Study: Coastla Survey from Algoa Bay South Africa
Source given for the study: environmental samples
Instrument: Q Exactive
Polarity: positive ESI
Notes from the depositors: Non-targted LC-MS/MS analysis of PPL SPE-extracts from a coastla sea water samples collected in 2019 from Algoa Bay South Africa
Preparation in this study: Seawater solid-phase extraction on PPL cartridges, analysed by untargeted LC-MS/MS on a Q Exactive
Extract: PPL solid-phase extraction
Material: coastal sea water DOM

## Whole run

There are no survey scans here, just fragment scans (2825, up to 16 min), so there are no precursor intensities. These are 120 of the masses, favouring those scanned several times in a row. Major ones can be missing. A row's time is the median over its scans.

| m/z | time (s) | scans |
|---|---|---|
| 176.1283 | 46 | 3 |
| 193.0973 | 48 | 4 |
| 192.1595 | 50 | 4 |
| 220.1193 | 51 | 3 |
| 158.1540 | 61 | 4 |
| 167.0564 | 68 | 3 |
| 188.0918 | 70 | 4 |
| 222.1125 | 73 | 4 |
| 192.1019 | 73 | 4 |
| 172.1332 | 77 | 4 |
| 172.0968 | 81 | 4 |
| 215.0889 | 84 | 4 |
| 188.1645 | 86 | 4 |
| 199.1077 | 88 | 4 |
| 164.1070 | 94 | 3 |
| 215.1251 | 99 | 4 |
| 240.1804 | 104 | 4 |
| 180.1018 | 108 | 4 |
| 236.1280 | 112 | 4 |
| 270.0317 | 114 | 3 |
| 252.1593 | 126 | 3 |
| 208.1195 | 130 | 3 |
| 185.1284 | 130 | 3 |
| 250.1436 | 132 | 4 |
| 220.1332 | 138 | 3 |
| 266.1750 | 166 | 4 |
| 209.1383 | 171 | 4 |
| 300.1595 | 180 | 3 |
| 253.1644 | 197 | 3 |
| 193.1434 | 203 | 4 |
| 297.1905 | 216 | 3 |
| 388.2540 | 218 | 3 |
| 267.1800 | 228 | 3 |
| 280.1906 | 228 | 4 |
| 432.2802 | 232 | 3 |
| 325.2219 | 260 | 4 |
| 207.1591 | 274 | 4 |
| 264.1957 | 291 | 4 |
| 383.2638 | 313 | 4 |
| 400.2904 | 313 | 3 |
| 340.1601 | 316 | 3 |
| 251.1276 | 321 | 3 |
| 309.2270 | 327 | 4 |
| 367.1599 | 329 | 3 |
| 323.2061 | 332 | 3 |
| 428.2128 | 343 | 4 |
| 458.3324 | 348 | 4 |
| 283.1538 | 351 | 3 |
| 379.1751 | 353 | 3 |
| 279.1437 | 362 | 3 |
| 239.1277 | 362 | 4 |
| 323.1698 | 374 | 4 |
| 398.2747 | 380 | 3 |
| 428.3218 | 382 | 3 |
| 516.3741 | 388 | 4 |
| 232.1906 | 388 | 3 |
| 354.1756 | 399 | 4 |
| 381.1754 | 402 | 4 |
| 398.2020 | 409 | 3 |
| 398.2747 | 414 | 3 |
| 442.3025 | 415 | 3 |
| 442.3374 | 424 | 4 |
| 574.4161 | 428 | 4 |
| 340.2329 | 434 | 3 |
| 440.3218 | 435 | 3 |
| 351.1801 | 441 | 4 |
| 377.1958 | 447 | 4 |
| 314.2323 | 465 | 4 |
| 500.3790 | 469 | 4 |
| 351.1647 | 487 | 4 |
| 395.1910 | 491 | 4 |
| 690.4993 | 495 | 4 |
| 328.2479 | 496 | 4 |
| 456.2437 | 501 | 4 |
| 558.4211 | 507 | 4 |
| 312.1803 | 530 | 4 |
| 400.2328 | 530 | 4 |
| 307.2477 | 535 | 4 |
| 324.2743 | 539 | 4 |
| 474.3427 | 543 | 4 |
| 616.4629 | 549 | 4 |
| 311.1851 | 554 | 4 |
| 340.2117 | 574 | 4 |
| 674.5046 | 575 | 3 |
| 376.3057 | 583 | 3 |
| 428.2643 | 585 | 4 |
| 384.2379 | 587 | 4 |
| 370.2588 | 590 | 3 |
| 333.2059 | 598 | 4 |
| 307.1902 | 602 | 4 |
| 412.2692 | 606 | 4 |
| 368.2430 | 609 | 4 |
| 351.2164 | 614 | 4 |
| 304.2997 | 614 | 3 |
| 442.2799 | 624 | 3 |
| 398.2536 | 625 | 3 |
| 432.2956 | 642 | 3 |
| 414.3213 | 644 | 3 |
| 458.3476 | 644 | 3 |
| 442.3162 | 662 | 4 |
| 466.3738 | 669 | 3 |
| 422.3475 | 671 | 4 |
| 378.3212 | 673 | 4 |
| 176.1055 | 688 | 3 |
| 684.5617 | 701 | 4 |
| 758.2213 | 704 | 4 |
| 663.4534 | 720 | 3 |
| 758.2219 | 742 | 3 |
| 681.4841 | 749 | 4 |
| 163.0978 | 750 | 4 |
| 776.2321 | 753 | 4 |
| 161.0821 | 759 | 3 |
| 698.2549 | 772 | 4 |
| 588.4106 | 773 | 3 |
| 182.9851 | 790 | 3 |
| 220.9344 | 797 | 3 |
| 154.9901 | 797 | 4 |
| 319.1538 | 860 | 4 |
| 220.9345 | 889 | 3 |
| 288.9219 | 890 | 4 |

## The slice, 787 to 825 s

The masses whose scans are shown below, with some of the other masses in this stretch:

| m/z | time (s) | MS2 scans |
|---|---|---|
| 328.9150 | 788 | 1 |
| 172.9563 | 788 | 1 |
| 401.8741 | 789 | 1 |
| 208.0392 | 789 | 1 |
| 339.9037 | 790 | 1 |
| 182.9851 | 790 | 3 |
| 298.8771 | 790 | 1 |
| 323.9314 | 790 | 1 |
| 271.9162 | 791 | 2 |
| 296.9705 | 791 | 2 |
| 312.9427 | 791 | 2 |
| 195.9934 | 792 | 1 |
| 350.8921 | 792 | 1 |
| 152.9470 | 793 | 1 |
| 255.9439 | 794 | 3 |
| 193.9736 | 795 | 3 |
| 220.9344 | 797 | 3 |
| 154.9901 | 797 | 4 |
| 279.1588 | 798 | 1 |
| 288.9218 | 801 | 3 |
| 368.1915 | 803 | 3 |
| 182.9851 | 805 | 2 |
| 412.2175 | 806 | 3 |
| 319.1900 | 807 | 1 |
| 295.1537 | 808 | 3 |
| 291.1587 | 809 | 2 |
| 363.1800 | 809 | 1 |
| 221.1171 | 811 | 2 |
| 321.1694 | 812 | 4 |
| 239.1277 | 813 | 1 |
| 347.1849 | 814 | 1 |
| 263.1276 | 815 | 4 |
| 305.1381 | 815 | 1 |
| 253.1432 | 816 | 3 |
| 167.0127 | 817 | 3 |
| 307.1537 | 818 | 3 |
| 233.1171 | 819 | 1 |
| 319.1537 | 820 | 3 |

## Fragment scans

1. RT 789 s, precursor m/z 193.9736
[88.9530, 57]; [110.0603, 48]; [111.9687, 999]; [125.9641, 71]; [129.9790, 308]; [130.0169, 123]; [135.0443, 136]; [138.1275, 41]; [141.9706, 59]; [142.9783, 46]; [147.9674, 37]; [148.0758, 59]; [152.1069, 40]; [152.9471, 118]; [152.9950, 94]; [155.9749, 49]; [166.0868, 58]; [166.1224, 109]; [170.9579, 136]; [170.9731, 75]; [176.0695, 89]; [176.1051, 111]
Reads as inorganic or metal-containing ion.

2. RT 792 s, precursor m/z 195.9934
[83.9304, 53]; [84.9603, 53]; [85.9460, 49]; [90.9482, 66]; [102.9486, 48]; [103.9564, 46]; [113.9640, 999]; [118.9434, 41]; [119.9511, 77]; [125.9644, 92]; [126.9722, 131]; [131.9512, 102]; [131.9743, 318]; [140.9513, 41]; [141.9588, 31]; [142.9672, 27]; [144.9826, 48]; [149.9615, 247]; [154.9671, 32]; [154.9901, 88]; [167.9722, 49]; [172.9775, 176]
Reads as inorganic or metal-containing ion.

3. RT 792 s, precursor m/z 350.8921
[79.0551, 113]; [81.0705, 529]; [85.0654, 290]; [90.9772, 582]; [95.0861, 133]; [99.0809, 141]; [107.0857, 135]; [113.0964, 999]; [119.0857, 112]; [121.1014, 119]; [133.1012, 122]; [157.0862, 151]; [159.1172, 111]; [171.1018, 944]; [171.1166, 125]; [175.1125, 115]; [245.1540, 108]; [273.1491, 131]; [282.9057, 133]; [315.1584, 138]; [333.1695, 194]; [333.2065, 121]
Reads as inorganic or metal-containing ion. A better scan would help confirm this.

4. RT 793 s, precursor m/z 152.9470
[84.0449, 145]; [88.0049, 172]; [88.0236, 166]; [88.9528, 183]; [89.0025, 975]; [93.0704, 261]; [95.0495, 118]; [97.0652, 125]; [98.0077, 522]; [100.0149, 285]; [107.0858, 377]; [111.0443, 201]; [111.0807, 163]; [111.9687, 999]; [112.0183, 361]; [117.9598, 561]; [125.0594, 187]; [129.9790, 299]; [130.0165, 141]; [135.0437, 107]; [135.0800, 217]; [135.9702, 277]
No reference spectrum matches. Formula: undetermined.

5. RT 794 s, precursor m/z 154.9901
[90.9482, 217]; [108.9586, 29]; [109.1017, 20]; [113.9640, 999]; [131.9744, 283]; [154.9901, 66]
Reads as iron adduct ion (FeC4H7N2O+).

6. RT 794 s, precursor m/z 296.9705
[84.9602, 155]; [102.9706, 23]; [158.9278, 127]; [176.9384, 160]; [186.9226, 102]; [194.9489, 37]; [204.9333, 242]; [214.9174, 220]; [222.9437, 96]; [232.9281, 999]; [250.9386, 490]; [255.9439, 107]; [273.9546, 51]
Reads as inorganic or metal-containing ion.

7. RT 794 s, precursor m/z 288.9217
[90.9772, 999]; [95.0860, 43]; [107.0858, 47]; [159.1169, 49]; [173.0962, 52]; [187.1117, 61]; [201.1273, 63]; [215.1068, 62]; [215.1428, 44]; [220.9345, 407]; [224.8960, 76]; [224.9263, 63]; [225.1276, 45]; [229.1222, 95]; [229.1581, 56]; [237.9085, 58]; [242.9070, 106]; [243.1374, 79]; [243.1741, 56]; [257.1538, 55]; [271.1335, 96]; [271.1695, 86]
Reads as inorganic or metal-containing ion. A better scan would help confirm this.

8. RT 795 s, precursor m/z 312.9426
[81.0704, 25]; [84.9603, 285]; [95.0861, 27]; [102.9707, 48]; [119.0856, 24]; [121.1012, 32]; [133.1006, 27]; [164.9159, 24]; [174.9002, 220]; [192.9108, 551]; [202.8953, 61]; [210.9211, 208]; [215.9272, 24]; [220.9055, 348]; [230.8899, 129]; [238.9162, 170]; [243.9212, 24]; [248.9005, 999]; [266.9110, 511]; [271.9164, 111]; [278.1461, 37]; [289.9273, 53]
Reads as inorganic or metal-containing ion.

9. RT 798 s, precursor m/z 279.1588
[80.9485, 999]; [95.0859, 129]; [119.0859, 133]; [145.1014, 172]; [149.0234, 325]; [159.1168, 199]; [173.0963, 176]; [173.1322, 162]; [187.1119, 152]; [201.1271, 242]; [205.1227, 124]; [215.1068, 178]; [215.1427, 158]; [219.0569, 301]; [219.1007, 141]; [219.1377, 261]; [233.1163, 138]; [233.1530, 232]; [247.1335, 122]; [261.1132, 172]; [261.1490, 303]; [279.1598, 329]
C16H23O4+; most likely C16H22O4 as [M+H]+. No structure assigned.
Annotated peaks: m/z 279.1598 C16H23O4+ (precursor); m/z 261.1490 C16H21O3+; m/z 247.1335 C15H19O3+; m/z 233.1530 C15H21O2+; m/z 219.1377 C14H19O2+; m/z 219.1007 C13H15O3+; m/z 215.1427 C15H19O+; m/z 215.1068 C14H15O2+; m/z 205.1227 C13H17O2+; m/z 201.1271 C14H17O+; m/z 187.1119 C13H15O+; m/z 173.1322 C13H17+; m/z 173.0963 C12H13O+; m/z 159.1168 C12H15+; m/z 149.0234 C8H5O3+; m/z 145.1014 C11H13+; m/z 119.0859 C9H11+; m/z 95.0859 C7H11+

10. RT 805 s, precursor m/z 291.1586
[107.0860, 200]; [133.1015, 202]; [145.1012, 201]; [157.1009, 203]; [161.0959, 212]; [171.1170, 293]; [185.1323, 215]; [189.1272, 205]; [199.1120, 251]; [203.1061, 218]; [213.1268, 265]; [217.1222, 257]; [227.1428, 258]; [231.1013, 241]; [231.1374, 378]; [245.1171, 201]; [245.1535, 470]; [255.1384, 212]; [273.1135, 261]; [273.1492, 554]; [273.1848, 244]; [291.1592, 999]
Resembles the [M+H-H2O]+ spectrum of artemisinin (CC1CCC2C(C)C(=O)OC3OC4(C)CCC1C32OO4, m/z 265.1434); the precursor differs by +C2H2. (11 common, 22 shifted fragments) Ion formula C17H23O4+. The formula is firmer than the structure.
Annotated peaks: m/z 291.1592 C17H23O4+ (precursor); m/z 273.1492 C17H21O3+; m/z 255.1384 C17H19O2+; m/z 245.1535 C16H21O2+; m/z 231.1374 C15H19O2+; m/z 227.1428 C16H19O+; m/z 217.1222 C14H17O2+; m/z 213.1268 C15H17O+; m/z 203.1061 C13H15O2+; m/z 199.1120 C14H15O+; m/z 189.1272 C13H17O+; m/z 185.1323 C14H17+; m/z 171.1170 C13H15+; m/z 161.0959 C11H13O+; m/z 157.1009 C12H13+; m/z 145.1012 C11H13+; m/z 107.0860 C8H11+

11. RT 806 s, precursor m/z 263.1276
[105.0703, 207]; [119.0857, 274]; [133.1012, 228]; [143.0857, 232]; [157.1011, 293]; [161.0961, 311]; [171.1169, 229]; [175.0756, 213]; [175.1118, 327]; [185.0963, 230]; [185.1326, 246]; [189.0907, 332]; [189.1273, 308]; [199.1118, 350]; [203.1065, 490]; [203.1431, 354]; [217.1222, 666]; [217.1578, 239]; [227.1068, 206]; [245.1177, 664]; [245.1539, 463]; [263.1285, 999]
Level 3: related to the [M+H]+ ion of Terrecyclic Acid, C=C1C(=O)CC2C3CCC(C(=O)O)C12CC3(C)C, with +O -H2 (+13.9793 Da). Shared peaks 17, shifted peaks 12. So [M+H]+ of C15H18O4. The scaffold is a hypothesis.
Annotated peaks: m/z 263.1285 C15H19O4+ (precursor); m/z 245.1177 C15H17O3+; m/z 227.1068 C15H15O2+; m/z 217.1222 C14H17O2+; m/z 203.1065 C13H15O2+; m/z 199.1118 C14H15O+; m/z 189.1273 C13H17O+; m/z 189.0907 C12H13O2+; m/z 185.1326 C14H17+; m/z 185.0963 C13H13O+; m/z 175.1118 C12H15O+; m/z 175.0756 C11H11O2+; m/z 171.1169 C13H15+; m/z 161.0961 C11H13O+; m/z 157.1011 C12H13+; m/z 143.0857 C11H11+; m/z 119.0857 C9H11+; m/z 105.0703 C8H9+

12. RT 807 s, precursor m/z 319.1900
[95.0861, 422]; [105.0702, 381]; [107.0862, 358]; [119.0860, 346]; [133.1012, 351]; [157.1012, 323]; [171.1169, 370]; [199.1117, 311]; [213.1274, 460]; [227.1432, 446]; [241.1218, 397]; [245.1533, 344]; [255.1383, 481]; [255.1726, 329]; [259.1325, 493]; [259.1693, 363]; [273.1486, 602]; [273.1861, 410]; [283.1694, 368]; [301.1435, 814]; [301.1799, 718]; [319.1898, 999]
Ion formula C19H27O4+; adduct and structure open.
Annotated peaks: m/z 319.1898 C19H27O4+ (precursor); m/z 301.1799 C19H25O3+; m/z 283.1694 C19H23O2+; m/z 273.1486 C17H21O3+; m/z 259.1693 C17H23O2+; m/z 259.1325 C16H19O3+; m/z 255.1383 C17H19O2+; m/z 245.1533 C16H21O2+; m/z 241.1218 C16H17O2+; m/z 227.1432 C16H19O+; m/z 213.1274 C15H17O+; m/z 199.1117 C14H15O+; m/z 171.1169 C13H15+; m/z 157.1012 C12H13+; m/z 119.0860 C9H11+; m/z 107.0862 C8H11+; m/z 105.0702 C8H9+; m/z 95.0861 C7H11+

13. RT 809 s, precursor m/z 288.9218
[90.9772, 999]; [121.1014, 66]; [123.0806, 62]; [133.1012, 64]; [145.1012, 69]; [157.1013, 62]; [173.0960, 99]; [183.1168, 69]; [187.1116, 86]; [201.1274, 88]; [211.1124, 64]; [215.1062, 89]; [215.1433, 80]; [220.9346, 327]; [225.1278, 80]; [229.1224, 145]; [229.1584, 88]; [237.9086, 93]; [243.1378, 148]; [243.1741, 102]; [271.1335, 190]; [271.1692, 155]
Reads as inorganic or metal-containing ion. A better scan would help confirm this.

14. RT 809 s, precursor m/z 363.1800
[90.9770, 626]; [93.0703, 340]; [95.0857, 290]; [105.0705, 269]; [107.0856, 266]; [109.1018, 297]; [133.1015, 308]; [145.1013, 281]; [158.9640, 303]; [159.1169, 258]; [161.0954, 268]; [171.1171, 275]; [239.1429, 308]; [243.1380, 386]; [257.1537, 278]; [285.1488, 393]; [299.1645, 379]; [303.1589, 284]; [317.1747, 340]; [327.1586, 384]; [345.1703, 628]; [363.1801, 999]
C20H27O6+; most likely C20H26O6 as [M+H]+. No structure assigned.
Annotated peaks: m/z 363.1801 C20H27O6+ (precursor); m/z 345.1703 C20H25O5+; m/z 327.1586 C20H23O4+; m/z 317.1747 C19H25O4+; m/z 303.1589 C18H23O4+; m/z 299.1645 C19H23O3+; m/z 285.1488 C18H21O3+; m/z 257.1537 C17H21O2+; m/z 243.1380 C16H19O2+; m/z 239.1429 C17H19O+; m/z 171.1171 C13H15+; m/z 161.0954 C11H13O+; m/z 159.1169 C12H15+; m/z 145.1013 C11H13+; m/z 109.1018 C8H13+; m/z 107.0856 C8H11+; m/z 105.0705 C8H9+; m/z 95.0857 C7H11+; m/z 93.0703 C7H9+

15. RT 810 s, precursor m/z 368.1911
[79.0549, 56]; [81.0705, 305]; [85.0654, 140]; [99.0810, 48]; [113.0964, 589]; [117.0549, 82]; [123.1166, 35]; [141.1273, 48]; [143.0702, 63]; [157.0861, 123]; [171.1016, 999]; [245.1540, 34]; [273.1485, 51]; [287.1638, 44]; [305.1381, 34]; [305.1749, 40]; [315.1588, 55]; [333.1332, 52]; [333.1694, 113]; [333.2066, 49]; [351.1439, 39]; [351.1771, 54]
C15H30NO9+; most likely C15H26O9 as [M+NH4]+. No structure assigned.
Annotated peaks: m/z 171.1016 C9H15O3+; m/z 157.0861 C8H13O3+; m/z 143.0702 C7H11O3+; m/z 141.1273 C9H17O+; m/z 117.0549 C5H9O3+; m/z 113.0964 C7H13O+; m/z 99.0810 C6H11O+; m/z 85.0654 C5H9O+; m/z 81.0705 C6H9+; m/z 79.0549 C6H7+
Candidates for C15H26O9 [M+NH4]+, with the chance of each: 2,2-bis(ethoxycarbonyloxymethyl)butyl ethyl carbonate, CCOC(=O)OCC(CC)(COC(=O)OCC)COC(=O)OCC 13%; other 87%

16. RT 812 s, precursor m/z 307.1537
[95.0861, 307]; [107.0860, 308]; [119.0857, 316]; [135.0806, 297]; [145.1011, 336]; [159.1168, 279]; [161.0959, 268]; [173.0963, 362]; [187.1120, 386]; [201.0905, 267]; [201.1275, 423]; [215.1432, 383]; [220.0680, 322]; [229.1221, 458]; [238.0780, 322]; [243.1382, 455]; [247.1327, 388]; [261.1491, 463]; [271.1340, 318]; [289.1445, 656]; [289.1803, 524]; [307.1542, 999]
C17H23O5+; most likely C17H22O5 as [M+H]+. No structure assigned.
Annotated peaks: m/z 307.1542 C17H23O5+ (precursor); m/z 289.1445 C17H21O4+; m/z 271.1340 C17H19O3+; m/z 261.1491 C16H21O3+; m/z 247.1327 C15H19O3+; m/z 243.1382 C16H19O2+; m/z 229.1221 C15H17O2+; m/z 215.1432 C15H19O+; m/z 201.1275 C14H17O+; m/z 201.0905 C13H13O2+; m/z 187.1120 C13H15O+; m/z 173.0963 C12H13O+; m/z 161.0959 C11H13O+; m/z 159.1168 C12H15+; m/z 145.1011 C11H13+; m/z 119.0857 C9H11+; m/z 107.0860 C8H11+; m/z 95.0861 C7H11+

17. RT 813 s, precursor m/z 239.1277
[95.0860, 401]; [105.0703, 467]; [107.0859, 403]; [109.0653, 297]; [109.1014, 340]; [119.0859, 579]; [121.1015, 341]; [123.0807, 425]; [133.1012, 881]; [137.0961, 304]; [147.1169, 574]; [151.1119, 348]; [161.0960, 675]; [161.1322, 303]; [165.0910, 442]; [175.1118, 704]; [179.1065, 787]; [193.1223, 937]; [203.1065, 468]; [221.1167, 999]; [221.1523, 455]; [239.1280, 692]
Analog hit: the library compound | CC(C(=O)O)=C1CCC2(C)CCC(=O)C(C)C2C1=O | [M+H]+ | delta -26.0157 | -C2H2. 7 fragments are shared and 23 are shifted. Ion C13H19O4+, neutral C13H18O4. The link is tentative.
Annotated peaks: m/z 239.1280 C13H19O4+ (precursor); m/z 221.1167 C13H17O3+; m/z 203.1065 C13H15O2+; m/z 193.1223 C12H17O2+; m/z 179.1065 C11H15O2+; m/z 175.1118 C12H15O+; m/z 165.0910 C10H13O2+; m/z 161.0960 C11H13O+; m/z 151.1119 C10H15O+; m/z 147.1169 C11H15+; m/z 137.0961 C9H13O+; m/z 123.0807 C8H11O+; m/z 119.0859 C9H11+; m/z 109.1014 C8H13+; m/z 109.0653 C7H9O+; m/z 107.0859 C8H11+; m/z 105.0703 C8H9+; m/z 95.0860 C7H11+

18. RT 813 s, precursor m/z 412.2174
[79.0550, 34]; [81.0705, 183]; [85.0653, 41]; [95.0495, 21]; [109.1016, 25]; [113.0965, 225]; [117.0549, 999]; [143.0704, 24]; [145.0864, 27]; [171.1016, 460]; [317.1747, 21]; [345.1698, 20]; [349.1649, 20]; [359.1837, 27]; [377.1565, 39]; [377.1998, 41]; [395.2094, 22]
C17H34NO10+; most likely C17H30O10 as [M+NH4]+. No structure assigned.
Annotated peaks: m/z 171.1016 C9H15O3+; m/z 117.0549 C5H9O3+; m/z 113.0965 C7H13O+; m/z 85.0653 C5H9O+; m/z 81.0705 C6H9+

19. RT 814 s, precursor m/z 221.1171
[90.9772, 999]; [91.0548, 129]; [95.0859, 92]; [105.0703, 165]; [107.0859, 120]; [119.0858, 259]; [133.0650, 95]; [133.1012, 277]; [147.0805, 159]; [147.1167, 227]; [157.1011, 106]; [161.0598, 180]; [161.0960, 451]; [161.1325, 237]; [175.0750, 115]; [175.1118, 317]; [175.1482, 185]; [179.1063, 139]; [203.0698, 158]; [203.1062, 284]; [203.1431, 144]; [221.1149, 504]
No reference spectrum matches. Formula: undetermined. Losses from the precursor: H2O to 203.1062, CH2O2 to 175.1118, C2H4O2 to 161.0960, C2H2O3 to 147.1167. Small ions: 161.1325 C12H17+, 157.1011 C12H13+, 147.1167 C11H15+, 119.0858 C9H11+, 107.0859 C8H11+, 105.0703 C8H9+, 95.0859 C7H11+.

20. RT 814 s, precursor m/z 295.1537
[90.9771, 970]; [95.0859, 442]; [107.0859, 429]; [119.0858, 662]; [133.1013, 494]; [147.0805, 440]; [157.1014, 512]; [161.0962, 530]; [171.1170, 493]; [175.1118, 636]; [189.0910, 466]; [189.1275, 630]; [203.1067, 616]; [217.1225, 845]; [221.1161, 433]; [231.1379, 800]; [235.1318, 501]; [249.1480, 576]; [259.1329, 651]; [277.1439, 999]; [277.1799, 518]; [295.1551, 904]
C16H23O5+; most likely C16H22O5 as [M+H]+. No structure assigned.
Annotated peaks: m/z 295.1551 C16H23O5+ (precursor); m/z 277.1439 C16H21O4+; m/z 259.1329 C16H19O3+; m/z 249.1480 C15H21O3+; m/z 231.1379 C15H19O2+; m/z 217.1225 C14H17O2+; m/z 203.1067 C13H15O2+; m/z 189.1275 C13H17O+; m/z 189.0910 C12H13O2+; m/z 175.1118 C12H15O+; m/z 171.1170 C13H15+; m/z 161.0962 C11H13O+; m/z 157.1014 C12H13+; m/z 147.0805 C10H11O+; m/z 119.0858 C9H11+; m/z 107.0859 C8H11+; m/z 95.0859 C7H11+

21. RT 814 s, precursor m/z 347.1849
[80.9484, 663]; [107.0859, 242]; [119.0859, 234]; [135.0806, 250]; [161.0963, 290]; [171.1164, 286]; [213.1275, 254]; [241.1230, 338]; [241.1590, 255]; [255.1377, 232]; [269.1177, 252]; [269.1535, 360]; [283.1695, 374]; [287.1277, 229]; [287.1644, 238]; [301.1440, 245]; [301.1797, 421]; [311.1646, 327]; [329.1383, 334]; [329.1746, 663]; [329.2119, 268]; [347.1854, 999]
Ion formula C20H27O5+; adduct and structure open.
Annotated peaks: m/z 347.1854 C20H27O5+ (precursor); m/z 329.1746 C20H25O4+; m/z 311.1646 C20H23O3+; m/z 301.1797 C19H25O3+; m/z 301.1440 C18H21O4+; m/z 287.1644 C18H23O3+; m/z 287.1277 C17H19O4+; m/z 283.1695 C19H23O2+; m/z 269.1535 C18H21O2+; m/z 269.1177 C17H17O3+; m/z 255.1377 C17H19O2+; m/z 241.1590 C17H21O+; m/z 241.1230 C16H17O2+; m/z 213.1275 C15H17O+; m/z 171.1164 C13H15+; m/z 161.0963 C11H13O+; m/z 119.0859 C9H11+; m/z 107.0859 C8H11+

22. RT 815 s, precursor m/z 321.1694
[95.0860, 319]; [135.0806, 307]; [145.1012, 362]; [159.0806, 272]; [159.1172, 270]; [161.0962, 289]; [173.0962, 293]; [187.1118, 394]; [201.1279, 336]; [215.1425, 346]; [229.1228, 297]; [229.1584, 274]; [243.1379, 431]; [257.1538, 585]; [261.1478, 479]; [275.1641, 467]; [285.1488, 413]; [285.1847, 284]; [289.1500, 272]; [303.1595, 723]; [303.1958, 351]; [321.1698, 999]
C18H25O5+; most likely C18H24O5 as [M+H]+. No structure assigned.
Annotated peaks: m/z 321.1698 C18H25O5+ (precursor); m/z 303.1595 C18H23O4+; m/z 285.1488 C18H21O3+; m/z 275.1641 C17H23O3+; m/z 261.1478 C16H21O3+; m/z 257.1538 C17H21O2+; m/z 243.1379 C16H19O2+; m/z 229.1584 C16H21O+; m/z 229.1228 C15H17O2+; m/z 215.1425 C15H19O+; m/z 201.1279 C14H17O+; m/z 187.1118 C13H15O+; m/z 173.0962 C12H13O+; m/z 161.0962 C11H13O+; m/z 159.1172 C12H15+; m/z 159.0806 C11H11O+; m/z 145.1012 C11H13+; m/z 95.0860 C7H11+

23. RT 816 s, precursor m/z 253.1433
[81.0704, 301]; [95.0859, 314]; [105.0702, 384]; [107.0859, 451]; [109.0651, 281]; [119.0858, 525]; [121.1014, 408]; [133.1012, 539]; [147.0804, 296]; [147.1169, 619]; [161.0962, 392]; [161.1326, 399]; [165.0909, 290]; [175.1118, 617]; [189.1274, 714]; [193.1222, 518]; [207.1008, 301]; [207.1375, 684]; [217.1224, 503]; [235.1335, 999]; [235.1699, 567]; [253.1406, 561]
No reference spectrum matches. Formula: undetermined. Losses from the precursor: H2O to 235.1335, CH2O2 to 207.1375, C2H4O2 to 193.1222, CH2O2 + H2O to 189.1274. Small ions: 161.1326 C12H17+, 147.1169 C11H15+, 119.0858 C9H11+, 109.0651 C7H9O+, 107.0859 C8H11+, 105.0702 C8H9+, 95.0859 C7H11+.

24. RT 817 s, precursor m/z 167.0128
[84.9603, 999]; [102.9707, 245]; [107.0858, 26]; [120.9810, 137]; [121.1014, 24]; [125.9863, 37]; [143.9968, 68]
Reads as inorganic or metal-containing ion.

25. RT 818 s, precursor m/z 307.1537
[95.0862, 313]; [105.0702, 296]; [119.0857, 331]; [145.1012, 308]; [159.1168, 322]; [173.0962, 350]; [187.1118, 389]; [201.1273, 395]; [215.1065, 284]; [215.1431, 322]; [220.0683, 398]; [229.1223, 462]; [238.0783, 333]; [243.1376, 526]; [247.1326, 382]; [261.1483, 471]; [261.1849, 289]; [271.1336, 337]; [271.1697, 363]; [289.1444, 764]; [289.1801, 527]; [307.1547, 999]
C17H23O5+; most likely C17H22O5 as [M+H]+. No structure assigned.
Annotated peaks: m/z 307.1547 C17H23O5+ (precursor); m/z 289.1444 C17H21O4+; m/z 271.1336 C17H19O3+; m/z 261.1483 C16H21O3+; m/z 247.1326 C15H19O3+; m/z 243.1376 C16H19O2+; m/z 229.1223 C15H17O2+; m/z 215.1431 C15H19O+; m/z 215.1065 C14H15O2+; m/z 201.1273 C14H17O+; m/z 187.1118 C13H15O+; m/z 173.0962 C12H13O+; m/z 159.1168 C12H15+; m/z 145.1012 C11H13+; m/z 119.0857 C9H11+; m/z 105.0702 C8H9+; m/z 95.0862 C7H11+

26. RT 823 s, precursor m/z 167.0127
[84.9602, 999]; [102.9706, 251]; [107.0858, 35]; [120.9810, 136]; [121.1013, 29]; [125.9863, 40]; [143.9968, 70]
Reads as inorganic or metal-containing ion.

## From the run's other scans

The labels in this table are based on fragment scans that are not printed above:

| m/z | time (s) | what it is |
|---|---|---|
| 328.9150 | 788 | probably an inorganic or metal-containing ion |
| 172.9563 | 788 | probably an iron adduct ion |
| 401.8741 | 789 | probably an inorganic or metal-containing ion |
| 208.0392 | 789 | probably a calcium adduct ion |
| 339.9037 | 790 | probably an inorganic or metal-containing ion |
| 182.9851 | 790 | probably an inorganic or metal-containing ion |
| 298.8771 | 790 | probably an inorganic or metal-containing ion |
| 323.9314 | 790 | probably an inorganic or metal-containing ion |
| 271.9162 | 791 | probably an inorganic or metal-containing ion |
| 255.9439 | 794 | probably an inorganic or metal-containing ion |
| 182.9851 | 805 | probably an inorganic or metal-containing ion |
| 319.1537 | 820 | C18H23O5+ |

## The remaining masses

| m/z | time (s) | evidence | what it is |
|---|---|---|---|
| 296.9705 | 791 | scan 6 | probably an inorganic or metal-containing ion |
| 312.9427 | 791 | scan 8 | probably an inorganic or metal-containing ion |
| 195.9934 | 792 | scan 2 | probably an inorganic or metal-containing ion |
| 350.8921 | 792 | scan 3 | probably an inorganic or metal-containing ion |
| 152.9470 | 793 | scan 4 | unknown |
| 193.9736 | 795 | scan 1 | probably an inorganic or metal-containing ion |
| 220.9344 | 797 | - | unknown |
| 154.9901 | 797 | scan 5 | probably an iron adduct ion |
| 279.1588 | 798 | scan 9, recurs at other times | probably C16H22O4 [M+H]+ (perhaps background, or a peak's tail) |
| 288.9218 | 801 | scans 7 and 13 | probably an inorganic or metal-containing ion |
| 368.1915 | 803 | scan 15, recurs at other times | probably C15H26O9 [M+NH4]+ (perhaps background, or a peak's tail) |
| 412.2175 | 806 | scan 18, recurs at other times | probably C17H30O10 [M+NH4]+ (perhaps background, or a peak's tail) |
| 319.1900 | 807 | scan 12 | C19H27O4+ |
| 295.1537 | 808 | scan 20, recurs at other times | probably C16H22O5 [M+H]+ (perhaps background, or a peak's tail) |
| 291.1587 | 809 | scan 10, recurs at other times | C17H23O4+ (perhaps background, or a peak's tail) |
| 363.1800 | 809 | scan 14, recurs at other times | probably C20H26O6 [M+H]+ (perhaps background, or a peak's tail) |
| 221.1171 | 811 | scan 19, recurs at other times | unknown (perhaps background, or a peak's tail) |
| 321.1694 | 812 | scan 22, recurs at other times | probably C18H24O5 [M+H]+ (perhaps background, or a peak's tail) |
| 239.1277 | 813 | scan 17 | probably C13H18O4 [M+H]+ |
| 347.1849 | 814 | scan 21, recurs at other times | C20H27O5+ (perhaps background, or a peak's tail) |
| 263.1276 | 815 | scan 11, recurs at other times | probably C15H18O4 [M+H]+ (perhaps background, or a peak's tail) |
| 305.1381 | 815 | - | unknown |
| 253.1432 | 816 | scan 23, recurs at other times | unknown (perhaps background, or a peak's tail) |
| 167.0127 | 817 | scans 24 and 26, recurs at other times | probably an inorganic or metal-containing ion (perhaps background, or a peak's tail) |
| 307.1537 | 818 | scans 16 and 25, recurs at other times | probably C17H22O5 [M+H]+ (perhaps background, or a peak's tail) |
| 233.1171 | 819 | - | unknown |